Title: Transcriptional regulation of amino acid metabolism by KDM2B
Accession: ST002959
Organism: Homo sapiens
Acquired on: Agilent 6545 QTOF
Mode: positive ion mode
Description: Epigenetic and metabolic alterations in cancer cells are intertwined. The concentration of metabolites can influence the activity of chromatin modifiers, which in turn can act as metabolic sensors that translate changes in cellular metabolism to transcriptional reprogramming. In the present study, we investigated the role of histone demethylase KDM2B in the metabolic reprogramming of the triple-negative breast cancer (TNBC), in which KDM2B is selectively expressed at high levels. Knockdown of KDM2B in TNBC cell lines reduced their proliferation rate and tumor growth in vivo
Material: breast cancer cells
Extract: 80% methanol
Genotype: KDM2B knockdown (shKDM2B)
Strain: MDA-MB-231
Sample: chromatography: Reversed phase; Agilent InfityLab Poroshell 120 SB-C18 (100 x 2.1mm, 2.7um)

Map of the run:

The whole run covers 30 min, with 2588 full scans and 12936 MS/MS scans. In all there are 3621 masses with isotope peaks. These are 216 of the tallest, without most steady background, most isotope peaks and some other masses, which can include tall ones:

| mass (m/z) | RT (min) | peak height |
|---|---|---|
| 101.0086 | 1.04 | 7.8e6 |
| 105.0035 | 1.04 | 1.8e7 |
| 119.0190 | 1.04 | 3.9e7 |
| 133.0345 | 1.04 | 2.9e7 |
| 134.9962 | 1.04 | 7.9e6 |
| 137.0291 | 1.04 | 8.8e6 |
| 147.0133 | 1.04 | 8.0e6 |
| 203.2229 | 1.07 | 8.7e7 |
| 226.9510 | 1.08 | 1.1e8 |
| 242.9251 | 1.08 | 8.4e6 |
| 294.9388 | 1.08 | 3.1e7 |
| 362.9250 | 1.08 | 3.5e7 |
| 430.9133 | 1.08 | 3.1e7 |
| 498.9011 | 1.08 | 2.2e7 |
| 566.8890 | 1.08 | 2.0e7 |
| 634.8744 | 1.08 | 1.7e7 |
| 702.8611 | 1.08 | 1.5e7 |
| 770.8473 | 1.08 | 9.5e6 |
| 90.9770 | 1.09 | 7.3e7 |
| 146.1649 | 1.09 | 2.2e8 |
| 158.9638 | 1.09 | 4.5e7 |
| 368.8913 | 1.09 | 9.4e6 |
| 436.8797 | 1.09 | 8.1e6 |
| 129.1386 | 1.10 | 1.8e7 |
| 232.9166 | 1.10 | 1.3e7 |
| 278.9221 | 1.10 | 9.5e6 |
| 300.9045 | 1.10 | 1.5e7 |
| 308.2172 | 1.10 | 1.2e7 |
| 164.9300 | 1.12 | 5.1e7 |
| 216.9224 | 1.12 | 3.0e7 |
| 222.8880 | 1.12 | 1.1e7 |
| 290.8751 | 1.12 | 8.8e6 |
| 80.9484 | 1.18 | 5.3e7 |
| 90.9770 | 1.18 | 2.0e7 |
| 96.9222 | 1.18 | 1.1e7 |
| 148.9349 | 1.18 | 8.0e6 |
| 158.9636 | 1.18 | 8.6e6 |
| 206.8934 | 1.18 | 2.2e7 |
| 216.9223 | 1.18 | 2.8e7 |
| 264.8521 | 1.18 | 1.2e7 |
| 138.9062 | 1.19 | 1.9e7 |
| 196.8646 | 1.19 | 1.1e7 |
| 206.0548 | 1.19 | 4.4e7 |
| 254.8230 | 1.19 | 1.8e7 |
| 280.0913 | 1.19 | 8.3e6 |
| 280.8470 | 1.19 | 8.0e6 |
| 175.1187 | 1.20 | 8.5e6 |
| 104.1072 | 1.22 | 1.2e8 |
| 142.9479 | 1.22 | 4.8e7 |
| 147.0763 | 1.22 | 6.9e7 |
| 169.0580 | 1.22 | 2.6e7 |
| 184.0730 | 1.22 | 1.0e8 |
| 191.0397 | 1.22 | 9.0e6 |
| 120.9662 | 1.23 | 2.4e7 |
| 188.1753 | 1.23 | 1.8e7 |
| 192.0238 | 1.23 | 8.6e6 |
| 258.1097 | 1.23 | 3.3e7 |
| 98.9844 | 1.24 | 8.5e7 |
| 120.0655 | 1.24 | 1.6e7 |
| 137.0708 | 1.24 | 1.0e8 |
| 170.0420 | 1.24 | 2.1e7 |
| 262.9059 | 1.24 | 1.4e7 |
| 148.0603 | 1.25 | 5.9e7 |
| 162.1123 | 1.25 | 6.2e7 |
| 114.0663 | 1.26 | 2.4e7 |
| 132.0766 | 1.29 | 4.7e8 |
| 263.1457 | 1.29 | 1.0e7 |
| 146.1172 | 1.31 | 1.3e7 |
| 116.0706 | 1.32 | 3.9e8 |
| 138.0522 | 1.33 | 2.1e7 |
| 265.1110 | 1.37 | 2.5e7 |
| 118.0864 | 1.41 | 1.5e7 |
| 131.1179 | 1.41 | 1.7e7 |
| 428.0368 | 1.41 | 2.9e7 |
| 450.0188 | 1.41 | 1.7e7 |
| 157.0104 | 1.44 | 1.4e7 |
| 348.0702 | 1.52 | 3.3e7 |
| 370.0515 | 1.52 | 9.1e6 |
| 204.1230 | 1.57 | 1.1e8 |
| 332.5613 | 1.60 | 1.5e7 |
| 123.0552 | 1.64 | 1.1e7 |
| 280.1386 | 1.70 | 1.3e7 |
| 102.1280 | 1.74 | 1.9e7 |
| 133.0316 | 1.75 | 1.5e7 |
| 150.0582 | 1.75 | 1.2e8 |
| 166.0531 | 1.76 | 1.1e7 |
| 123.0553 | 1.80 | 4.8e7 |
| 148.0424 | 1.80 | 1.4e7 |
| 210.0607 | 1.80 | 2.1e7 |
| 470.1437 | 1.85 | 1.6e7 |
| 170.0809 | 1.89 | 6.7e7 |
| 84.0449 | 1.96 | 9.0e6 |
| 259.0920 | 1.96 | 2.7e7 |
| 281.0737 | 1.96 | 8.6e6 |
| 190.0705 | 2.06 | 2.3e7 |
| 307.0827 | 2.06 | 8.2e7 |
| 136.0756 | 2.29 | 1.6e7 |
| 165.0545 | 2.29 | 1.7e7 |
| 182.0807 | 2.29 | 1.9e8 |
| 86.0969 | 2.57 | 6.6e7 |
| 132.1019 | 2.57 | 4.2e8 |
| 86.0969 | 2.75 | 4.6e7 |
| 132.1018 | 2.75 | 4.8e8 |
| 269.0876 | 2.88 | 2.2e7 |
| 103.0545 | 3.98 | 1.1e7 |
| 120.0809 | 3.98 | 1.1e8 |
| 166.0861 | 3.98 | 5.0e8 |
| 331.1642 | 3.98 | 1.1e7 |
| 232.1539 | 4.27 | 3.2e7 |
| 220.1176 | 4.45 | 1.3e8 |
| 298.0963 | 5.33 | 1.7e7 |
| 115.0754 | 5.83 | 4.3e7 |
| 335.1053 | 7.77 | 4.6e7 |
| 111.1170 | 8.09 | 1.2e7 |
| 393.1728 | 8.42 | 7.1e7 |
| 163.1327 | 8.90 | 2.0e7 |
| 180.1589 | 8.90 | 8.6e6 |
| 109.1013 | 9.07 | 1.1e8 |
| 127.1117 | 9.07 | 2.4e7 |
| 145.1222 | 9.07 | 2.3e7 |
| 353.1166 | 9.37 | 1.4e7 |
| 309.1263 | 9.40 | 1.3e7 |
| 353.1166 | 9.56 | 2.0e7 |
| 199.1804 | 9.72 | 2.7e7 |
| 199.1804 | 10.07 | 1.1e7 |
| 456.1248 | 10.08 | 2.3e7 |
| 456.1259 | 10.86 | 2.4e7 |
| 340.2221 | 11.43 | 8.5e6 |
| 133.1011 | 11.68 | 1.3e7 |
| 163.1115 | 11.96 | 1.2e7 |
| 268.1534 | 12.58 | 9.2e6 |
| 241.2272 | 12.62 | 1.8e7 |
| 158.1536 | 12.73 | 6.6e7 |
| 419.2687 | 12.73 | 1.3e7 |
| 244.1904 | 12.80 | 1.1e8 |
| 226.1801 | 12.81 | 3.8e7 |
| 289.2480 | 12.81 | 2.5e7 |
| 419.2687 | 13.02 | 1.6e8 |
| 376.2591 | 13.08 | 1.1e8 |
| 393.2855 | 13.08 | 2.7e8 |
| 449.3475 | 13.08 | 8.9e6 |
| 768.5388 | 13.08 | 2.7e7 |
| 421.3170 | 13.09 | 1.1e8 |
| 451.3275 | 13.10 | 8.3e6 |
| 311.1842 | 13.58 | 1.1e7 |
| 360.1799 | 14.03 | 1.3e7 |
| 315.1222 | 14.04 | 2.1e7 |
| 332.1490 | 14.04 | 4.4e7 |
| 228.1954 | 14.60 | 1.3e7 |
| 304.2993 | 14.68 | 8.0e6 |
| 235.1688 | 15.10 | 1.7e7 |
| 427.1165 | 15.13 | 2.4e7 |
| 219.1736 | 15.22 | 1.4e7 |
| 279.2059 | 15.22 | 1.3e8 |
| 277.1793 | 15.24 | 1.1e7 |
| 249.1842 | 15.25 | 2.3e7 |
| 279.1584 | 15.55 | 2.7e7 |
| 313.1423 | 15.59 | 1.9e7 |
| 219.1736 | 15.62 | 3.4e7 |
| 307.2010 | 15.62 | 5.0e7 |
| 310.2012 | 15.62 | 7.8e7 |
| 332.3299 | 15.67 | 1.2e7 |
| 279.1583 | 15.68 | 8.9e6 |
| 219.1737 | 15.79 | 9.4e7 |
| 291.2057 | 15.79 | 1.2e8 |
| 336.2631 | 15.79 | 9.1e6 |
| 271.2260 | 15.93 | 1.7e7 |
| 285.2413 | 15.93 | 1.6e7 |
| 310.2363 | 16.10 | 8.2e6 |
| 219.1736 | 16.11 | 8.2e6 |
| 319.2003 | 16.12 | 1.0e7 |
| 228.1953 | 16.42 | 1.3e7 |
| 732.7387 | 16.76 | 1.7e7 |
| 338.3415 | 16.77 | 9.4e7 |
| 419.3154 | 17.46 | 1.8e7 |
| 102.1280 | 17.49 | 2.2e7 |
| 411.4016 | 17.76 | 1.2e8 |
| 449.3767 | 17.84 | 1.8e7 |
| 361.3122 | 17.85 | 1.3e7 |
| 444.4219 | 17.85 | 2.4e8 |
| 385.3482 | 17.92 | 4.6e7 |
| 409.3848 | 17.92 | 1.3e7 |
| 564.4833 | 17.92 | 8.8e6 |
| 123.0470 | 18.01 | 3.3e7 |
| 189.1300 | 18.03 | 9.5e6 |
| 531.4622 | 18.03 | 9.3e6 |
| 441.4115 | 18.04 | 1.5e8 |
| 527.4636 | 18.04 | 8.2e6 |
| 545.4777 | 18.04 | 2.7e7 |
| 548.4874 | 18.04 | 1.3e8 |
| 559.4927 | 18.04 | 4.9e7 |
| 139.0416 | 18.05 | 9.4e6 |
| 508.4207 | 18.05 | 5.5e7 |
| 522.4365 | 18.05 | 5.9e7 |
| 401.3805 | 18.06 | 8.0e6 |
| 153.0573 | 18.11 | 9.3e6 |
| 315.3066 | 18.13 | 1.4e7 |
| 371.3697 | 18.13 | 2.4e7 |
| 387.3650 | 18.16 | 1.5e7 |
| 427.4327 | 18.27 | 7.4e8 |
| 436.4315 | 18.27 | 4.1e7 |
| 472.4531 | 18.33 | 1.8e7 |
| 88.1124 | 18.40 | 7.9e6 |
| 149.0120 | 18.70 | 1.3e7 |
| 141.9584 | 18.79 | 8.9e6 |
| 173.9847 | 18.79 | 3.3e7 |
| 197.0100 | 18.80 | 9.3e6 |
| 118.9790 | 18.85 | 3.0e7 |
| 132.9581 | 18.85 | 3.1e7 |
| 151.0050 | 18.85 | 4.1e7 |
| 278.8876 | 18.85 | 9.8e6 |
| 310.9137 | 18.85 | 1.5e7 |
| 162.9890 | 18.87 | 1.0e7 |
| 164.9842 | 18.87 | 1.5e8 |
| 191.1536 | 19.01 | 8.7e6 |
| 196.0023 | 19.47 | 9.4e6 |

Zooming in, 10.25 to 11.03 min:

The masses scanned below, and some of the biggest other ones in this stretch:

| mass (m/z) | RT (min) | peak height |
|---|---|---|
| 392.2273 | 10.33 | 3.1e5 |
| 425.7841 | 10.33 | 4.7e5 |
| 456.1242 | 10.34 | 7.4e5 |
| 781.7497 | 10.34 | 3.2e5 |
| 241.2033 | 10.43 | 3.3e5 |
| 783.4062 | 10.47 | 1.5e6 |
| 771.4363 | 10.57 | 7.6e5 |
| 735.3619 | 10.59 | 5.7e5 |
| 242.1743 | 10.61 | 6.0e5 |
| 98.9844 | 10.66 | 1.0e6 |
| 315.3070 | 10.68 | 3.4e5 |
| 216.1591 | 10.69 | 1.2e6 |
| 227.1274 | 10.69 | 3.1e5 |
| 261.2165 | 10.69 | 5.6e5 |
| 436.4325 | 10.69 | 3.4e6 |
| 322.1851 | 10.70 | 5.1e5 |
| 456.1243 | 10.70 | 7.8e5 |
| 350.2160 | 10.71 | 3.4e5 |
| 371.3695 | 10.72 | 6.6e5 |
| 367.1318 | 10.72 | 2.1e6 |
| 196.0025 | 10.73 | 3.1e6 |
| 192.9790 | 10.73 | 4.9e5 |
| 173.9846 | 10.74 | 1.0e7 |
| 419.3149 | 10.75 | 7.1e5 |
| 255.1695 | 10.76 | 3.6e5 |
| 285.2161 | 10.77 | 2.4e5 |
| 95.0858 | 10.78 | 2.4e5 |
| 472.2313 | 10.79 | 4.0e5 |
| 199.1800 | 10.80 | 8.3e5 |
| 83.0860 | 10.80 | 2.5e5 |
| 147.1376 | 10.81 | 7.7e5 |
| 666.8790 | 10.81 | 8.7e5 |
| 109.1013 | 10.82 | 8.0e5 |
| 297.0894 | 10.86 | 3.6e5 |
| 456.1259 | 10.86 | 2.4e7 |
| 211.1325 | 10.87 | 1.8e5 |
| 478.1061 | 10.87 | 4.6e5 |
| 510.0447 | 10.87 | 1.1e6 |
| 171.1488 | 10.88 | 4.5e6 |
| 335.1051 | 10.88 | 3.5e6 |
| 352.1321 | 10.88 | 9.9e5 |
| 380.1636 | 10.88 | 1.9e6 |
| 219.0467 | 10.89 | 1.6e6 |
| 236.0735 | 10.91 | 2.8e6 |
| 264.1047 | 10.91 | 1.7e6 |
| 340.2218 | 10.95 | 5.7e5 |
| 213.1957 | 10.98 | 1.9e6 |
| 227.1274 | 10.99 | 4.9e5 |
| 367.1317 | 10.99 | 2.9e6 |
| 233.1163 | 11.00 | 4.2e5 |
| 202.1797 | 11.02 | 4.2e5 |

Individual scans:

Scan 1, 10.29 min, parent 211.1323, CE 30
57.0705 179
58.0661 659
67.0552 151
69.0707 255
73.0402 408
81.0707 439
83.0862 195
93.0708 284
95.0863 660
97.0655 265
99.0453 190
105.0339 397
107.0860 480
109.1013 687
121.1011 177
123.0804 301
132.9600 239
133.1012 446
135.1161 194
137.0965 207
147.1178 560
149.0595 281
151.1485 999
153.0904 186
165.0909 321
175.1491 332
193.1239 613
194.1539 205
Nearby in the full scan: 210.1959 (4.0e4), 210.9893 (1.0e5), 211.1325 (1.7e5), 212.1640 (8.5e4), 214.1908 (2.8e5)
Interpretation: C12H19O3+; most likely C12H18O3 as [M+H]+. No structure assigned. Estimated probability 0.92.
Peaks: 57.0705 C4H9+ | 67.0552 C5H7+ | 69.0707 C5H9+ | 81.0707 C6H9+ | 83.0862 C6H11+ | 93.0708 C7H9+ | 95.0863 C7H11+ | 97.0655 C6H9O+ | 99.0453 C5H7O2+ | 105.0339 C7H5O+ | 107.0860 C8H11+ | 109.1013 C8H13+ | 121.1011 C9H13+ (loss of C3H6O3) | 123.0804 C8H11O+ (loss of C4H8O2) | 133.1012 C10H13+ (loss of C2H6O3) | 137.0965 C9H13O+ (loss of C3H6O2) | 147.1178 C11H15+ (loss of CH2O2 + H2O) | 149.0595 C9H9O2+ | 165.0909 C10H13O2+ (loss of C2H6O) | 193.1239 C12H17O2+ (loss of H2O)

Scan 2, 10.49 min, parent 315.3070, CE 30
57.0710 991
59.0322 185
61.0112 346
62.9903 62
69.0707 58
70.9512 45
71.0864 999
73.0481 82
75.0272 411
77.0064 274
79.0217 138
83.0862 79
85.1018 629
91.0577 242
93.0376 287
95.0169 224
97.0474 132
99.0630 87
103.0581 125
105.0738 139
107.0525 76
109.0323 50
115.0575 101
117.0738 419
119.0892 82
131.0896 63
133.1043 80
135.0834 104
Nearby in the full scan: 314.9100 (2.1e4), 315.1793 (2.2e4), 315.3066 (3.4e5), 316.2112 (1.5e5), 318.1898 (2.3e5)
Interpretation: By mass alone: 85.1018 C6H13+, 83.0862 C6H11+, 71.0864 C5H11+, 69.0707 C5H9+.

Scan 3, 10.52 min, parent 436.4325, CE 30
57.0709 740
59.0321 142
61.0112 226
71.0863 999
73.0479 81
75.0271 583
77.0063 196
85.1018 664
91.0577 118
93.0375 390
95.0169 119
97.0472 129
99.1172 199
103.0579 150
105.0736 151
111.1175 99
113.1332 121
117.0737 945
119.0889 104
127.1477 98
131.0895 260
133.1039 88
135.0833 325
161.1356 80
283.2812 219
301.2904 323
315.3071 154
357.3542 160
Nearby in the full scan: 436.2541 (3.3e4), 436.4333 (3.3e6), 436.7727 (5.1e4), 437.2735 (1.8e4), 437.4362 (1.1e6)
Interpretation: By mass alone: 113.1332 C8H17+, 111.1175 C8H15+, 99.1172 C7H15+, 85.1018 C6H13+, 71.0863 C5H11+.

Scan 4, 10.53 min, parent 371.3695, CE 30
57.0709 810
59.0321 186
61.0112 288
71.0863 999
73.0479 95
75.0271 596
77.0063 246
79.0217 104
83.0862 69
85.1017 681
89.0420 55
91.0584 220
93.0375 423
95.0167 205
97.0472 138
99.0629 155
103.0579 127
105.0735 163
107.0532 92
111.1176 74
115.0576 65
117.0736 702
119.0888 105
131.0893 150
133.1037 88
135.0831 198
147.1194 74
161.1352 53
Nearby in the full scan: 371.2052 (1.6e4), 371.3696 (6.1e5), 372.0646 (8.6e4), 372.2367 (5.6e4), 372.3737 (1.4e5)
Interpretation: By mass alone: 111.1176 C8H15+, 85.1017 C6H13+, 83.0862 C6H11+, 71.0863 C5H11+.

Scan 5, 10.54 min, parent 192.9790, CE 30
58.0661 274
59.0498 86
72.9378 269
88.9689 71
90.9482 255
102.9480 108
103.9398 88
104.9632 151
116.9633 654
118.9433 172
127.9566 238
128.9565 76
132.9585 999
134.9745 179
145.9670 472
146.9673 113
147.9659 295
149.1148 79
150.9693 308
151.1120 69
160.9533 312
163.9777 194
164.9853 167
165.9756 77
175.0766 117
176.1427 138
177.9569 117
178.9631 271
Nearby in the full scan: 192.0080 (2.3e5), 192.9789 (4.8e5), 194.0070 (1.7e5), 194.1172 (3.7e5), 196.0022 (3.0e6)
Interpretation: Reads as inorganic or metal-containing ion. Estimated probability 0.80.

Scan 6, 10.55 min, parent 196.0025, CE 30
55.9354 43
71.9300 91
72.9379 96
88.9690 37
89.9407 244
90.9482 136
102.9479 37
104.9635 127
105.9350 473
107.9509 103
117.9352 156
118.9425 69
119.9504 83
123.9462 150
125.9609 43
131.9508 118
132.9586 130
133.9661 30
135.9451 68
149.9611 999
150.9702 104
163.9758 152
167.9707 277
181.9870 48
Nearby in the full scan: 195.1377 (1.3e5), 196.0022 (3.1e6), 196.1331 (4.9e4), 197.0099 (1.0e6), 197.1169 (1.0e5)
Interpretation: Reads as inorganic or metal-containing ion. Estimated probability 0.80.

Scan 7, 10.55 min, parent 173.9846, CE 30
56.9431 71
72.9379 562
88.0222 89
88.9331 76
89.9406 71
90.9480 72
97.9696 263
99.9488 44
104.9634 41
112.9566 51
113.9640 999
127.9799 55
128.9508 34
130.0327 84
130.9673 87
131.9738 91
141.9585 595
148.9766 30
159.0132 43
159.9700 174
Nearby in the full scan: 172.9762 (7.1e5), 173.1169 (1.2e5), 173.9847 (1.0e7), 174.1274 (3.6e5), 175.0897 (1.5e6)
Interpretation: Reads as inorganic or metal-containing ion. Estimated probability 0.80.

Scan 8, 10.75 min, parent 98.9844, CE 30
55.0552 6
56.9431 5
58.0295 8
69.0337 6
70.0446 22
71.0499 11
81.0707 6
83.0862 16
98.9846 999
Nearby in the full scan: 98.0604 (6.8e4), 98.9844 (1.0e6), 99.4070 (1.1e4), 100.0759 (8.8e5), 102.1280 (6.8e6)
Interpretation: Tentative composition C2H4KO2+. Possibly formed in the source.

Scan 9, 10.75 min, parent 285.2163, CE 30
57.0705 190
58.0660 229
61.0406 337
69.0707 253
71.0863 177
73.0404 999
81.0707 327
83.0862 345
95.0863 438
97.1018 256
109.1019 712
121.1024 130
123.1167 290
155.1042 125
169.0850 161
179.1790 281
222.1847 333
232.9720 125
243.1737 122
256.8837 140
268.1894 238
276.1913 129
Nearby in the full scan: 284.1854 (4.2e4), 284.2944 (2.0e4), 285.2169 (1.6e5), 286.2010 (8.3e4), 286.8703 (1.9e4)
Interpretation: Level 4: C15H28N2O3 | [M+H]+.
Peaks: 57.0705 C4H9+ | 58.0660 C3H8N+ | 69.0707 C5H9+ | 71.0863 C5H11+ | 73.0404 C2H5N2O+ | 81.0707 C6H9+ | 83.0862 C6H11+ | 95.0863 C7H11+ | 97.1018 C7H13+ | 109.1019 C8H13+ | 121.1024 C9H13+ | 123.1167 C9H15+

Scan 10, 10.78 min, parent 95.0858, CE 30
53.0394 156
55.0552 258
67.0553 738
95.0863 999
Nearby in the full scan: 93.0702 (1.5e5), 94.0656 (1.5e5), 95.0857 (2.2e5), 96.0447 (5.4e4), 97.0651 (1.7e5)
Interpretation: The ion is C7H11+. Possibly formed in the source. Estimated probability 1.00.
Peaks: 53.0394 C4H5+ (loss of C3H6) | 55.0552 C4H7+ (loss of C3H4) | 67.0553 C5H7+ (loss of C2H4) | 95.0863 precursor

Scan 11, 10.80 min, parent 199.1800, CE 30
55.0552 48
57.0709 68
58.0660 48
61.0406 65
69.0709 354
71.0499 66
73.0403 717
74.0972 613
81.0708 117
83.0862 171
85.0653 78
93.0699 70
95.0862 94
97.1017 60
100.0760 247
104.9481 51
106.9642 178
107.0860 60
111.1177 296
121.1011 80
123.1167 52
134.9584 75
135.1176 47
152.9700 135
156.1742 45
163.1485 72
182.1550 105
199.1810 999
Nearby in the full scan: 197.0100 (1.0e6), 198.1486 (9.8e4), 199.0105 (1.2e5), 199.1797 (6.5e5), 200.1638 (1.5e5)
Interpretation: C11H23N2O+; most likely C11H22N2O as [M+H]+. No structure assigned. Estimated probability 0.90.
Structure candidates for C11H22N2O [M+H]+, most likely first: 3-cyclohexyl-1,1-diethylurea, CCN(CC)C(=O)NC1CCCCC1, p=10% | something else, p=90%
Peaks: 55.0552 C4H7+ | 57.0709 C4H9+ | 58.0660 C3H8N+ | 69.0709 C5H9+ | 71.0499 C4H7O+ | 73.0403 C2H5N2O+ | 74.0972 C4H12N+ | 81.0708 C6H9+ | 83.0862 C6H11+ | 85.0653 C5H9O+ | 93.0699 C7H9+ | 95.0862 C7H11+ | 97.1017 C7H13+ | 100.0760 C5H10NO+ (loss of C6H13N) | 107.0860 C8H11+ | 111.1177 C8H15+ (loss of C3H8N2O) | 121.1011 C9H13+ | 123.1167 C9H15+ (loss of C2H8N2O) | 135.1176 C10H15+ | 182.1550 C11H20NO+ (loss of NH3) | 199.1810 precursor

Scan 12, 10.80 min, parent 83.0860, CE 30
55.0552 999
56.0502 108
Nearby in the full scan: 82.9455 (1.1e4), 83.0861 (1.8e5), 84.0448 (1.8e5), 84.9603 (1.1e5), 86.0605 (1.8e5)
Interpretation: Precursor loses C2H4 to 55.0552.

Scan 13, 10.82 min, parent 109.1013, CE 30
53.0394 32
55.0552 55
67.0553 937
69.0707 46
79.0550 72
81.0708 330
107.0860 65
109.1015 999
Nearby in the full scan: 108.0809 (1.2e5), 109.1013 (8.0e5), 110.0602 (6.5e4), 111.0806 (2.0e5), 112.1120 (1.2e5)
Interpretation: The ion is C8H13+. Possibly formed in the source. Estimated probability 1.00.
Peaks: 55.0552 C4H7+ (loss of C4H6) | 67.0553 C5H7+ (loss of C3H6) | 69.0707 C5H9+ (loss of C3H4) | 79.0550 C6H7+ (loss of C2H6) | 81.0708 C6H9+ (loss of C2H4) | 109.1015 precursor

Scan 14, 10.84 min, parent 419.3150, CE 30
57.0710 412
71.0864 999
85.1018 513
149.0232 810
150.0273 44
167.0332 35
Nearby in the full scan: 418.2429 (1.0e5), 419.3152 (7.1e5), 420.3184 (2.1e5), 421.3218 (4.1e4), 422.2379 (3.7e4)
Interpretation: The ion is best explained as C26H43O4+.
Peaks: 57.0710 C4H9+ | 71.0864 C5H11+ | 85.1018 C6H13+ | 149.0232 C8H5O3+

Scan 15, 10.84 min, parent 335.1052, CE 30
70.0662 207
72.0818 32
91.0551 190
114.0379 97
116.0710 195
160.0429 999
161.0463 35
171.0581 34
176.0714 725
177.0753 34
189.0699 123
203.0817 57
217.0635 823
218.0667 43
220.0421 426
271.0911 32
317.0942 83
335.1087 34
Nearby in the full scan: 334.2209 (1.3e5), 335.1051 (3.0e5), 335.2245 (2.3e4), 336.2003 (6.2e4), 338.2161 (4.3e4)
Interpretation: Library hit: Penicillin G; C16H18N2O4S; [M+H]+; CC1(C)SC2C(NC(=O)Cc3ccccc3)C(=O)N2C1C(=O)O. Compound class: Carboxylic acids and derivatives.
Peaks: 70.0662 C4H8N+ | 72.0818 C4H10N+ valine immonium | 91.0551 C7H7+ benzyl/tropylium | 114.0379 C5H8NS+ | 116.0710 C5H10NO2+ | 160.0429 C6H10NO2S+ | 176.0714 C10H10NO2+ | 203.0817 C11H11N2O2+ | 271.0911 C15H15N2OS+ (loss of CH2O2 + H2O) | 335.1087 precursor

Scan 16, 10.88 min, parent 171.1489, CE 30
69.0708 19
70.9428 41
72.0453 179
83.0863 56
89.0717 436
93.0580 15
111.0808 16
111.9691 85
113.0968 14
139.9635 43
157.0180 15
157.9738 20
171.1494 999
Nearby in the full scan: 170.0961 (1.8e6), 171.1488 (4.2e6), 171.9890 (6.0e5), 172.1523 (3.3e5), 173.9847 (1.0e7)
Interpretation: C9H19N2O+; most likely C9H18N2O as [M+H]+. No structure assigned. Estimated probability 0.97.
Structure candidates for C9H18N2O [M+H]+, most likely first: 3-Cyclohexyl-1,1-dimethylurea, CN(C)C(=O)NC1CCCCC1, p=34% | something else, p=66%
Peaks: 69.0708 C5H9+ | 72.0453 C3H6NO+ (loss of C6H13N) | 83.0863 C6H11+ (loss of C3H8N2O) | 89.0717 C3H9N2O+ (loss of C6H10) | 171.1494 precursor

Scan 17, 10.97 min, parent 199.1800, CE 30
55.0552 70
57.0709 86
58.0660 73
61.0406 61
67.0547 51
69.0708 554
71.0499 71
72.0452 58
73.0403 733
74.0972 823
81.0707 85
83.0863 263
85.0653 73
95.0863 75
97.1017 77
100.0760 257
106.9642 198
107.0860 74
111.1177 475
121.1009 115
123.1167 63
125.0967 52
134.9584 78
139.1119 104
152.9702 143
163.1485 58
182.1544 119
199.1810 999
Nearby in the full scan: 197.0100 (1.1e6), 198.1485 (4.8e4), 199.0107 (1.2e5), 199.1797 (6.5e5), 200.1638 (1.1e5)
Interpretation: C11H23N2O+; most likely C11H22N2O as [M+H]+. No structure assigned. Estimated probability 0.90.
Structure candidates for C11H22N2O [M+H]+, most likely first: 3-cyclohexyl-1,1-diethylurea, CCN(CC)C(=O)NC1CCCCC1, p=10% | something else, p=90%
Peaks: 55.0552 C4H7+ | 57.0709 C4H9+ | 58.0660 C3H8N+ | 67.0547 C5H7+ | 69.0708 C5H9+ | 71.0499 C4H7O+ | 72.0452 C3H6NO+ | 73.0403 C2H5N2O+ | 74.0972 C4H12N+ | 81.0707 C6H9+ | 83.0863 C6H11+ | 85.0653 C5H9O+ | 95.0863 C7H11+ | 97.1017 C7H13+ | 100.0760 C5H10NO+ (loss of C6H13N) | 107.0860 C8H11+ | 111.1177 C8H15+ (loss of C3H8N2O) | 121.1009 C9H13+ | 123.1167 C9H15+ (loss of C2H8N2O) | 125.0967 C8H13O+ (loss of C3H10N2) | 139.1119 C9H15O+ (loss of C2H8N2) | 182.1544 C11H20NO+ (loss of NH3) | 199.1810 precursor

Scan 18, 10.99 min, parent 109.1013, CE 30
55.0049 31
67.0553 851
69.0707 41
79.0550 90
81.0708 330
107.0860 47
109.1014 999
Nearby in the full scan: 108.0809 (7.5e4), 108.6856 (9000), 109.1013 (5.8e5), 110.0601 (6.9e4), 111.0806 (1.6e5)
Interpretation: The ion is C8H13+. Estimated probability 1.00.
Peaks: 67.0553 C5H7+ (loss of C3H6) | 69.0707 C5H9+ (loss of C3H4) | 79.0550 C6H7+ (loss of C2H6) | 81.0708 C6H9+ (loss of C2H4) | 109.1014 precursor

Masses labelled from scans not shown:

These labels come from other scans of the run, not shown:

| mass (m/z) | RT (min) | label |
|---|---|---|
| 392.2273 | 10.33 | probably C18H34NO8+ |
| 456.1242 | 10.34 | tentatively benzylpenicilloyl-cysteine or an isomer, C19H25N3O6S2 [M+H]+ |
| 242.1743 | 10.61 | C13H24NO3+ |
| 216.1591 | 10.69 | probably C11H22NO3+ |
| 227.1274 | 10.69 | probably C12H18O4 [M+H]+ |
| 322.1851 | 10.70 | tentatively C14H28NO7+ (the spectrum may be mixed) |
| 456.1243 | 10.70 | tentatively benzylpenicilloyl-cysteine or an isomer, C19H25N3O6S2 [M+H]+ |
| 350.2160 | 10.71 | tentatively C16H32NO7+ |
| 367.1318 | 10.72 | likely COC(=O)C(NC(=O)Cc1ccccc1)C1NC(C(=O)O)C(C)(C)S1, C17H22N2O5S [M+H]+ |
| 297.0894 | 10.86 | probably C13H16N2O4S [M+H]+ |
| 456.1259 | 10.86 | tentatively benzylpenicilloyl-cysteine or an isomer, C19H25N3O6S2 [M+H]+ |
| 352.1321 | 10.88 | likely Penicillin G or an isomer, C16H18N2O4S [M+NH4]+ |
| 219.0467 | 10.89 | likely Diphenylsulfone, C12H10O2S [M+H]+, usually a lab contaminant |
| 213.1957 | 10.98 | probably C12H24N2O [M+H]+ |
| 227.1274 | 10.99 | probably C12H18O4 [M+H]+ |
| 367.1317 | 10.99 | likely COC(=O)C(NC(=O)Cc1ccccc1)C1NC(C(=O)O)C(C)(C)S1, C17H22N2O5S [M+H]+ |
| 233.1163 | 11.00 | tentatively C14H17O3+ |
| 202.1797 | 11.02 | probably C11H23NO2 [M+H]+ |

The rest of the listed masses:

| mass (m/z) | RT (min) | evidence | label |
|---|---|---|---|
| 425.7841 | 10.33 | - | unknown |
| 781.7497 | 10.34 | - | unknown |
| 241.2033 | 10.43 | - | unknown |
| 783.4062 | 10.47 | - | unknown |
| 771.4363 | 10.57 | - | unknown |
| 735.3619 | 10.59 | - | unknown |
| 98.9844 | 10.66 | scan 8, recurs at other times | tentatively C2H4KO2+ (perhaps background, or a peak's tail) |
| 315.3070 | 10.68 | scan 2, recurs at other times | unknown (perhaps background, or a peak's tail) |
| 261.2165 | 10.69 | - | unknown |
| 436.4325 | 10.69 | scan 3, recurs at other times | unknown (perhaps background, or a peak's tail) |
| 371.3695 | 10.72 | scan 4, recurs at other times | unknown (perhaps background, or a peak's tail) |
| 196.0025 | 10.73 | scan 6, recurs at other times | probably an inorganic or metal-containing ion (perhaps background, or a peak's tail) |
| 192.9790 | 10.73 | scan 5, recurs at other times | probably an inorganic or metal-containing ion (perhaps background, or a peak's tail) |
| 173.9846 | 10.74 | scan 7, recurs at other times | probably an inorganic or metal-containing ion (perhaps background, or a peak's tail) |
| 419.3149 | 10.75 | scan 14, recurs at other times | C26H43O4+ (perhaps background, or a peak's tail) |
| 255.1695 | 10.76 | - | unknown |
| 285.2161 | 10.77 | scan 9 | probably C15H28N2O3 [M+H]+ |
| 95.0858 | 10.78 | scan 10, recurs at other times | C7H11+ (perhaps background, or a peak's tail) |
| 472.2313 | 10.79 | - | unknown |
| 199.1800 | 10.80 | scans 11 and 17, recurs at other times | probably C11H22N2O [M+H]+ (perhaps background, or a peak's tail) |
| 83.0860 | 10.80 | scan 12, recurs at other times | unknown (perhaps background, or a peak's tail) |
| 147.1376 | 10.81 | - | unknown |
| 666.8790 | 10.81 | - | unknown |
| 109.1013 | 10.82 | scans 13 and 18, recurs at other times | C8H13+ (perhaps background, or a peak's tail) |
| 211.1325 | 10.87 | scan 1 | probably C12H18O3 [M+H]+ |
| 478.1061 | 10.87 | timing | probably [M+Na]+ of the molecule that gives 456.1259 (tentatively benzylpenicilloyl-cysteine or an isomer) |
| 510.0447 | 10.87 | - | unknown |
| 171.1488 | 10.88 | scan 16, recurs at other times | probably C9H18N2O [M+H]+ (perhaps background, or a peak's tail) |
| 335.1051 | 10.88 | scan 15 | putatively Penicillin G, C16H18N2O4S [M+H]+ |
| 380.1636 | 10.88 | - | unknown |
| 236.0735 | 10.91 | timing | probably [M+NH4]+ of the molecule that gives 219.0467 (likely Diphenylsulfone), usually a lab contaminant |
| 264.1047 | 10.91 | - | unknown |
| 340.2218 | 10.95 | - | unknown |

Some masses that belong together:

- At 10.86 min, 2 masses probably come from one molecule, tentatively benzylpenicilloyl-cysteine or an isomer (C19H25N3O6S2): 456.1259 [M+H]+ and 478.1061 [M+Na]+.
- At 10.89 min, 2 masses probably come from one molecule, likely Diphenylsulfone (C12H10O2S), usually a lab contaminant: 219.0467 [M+H]+ and 236.0735 [M+NH4]+.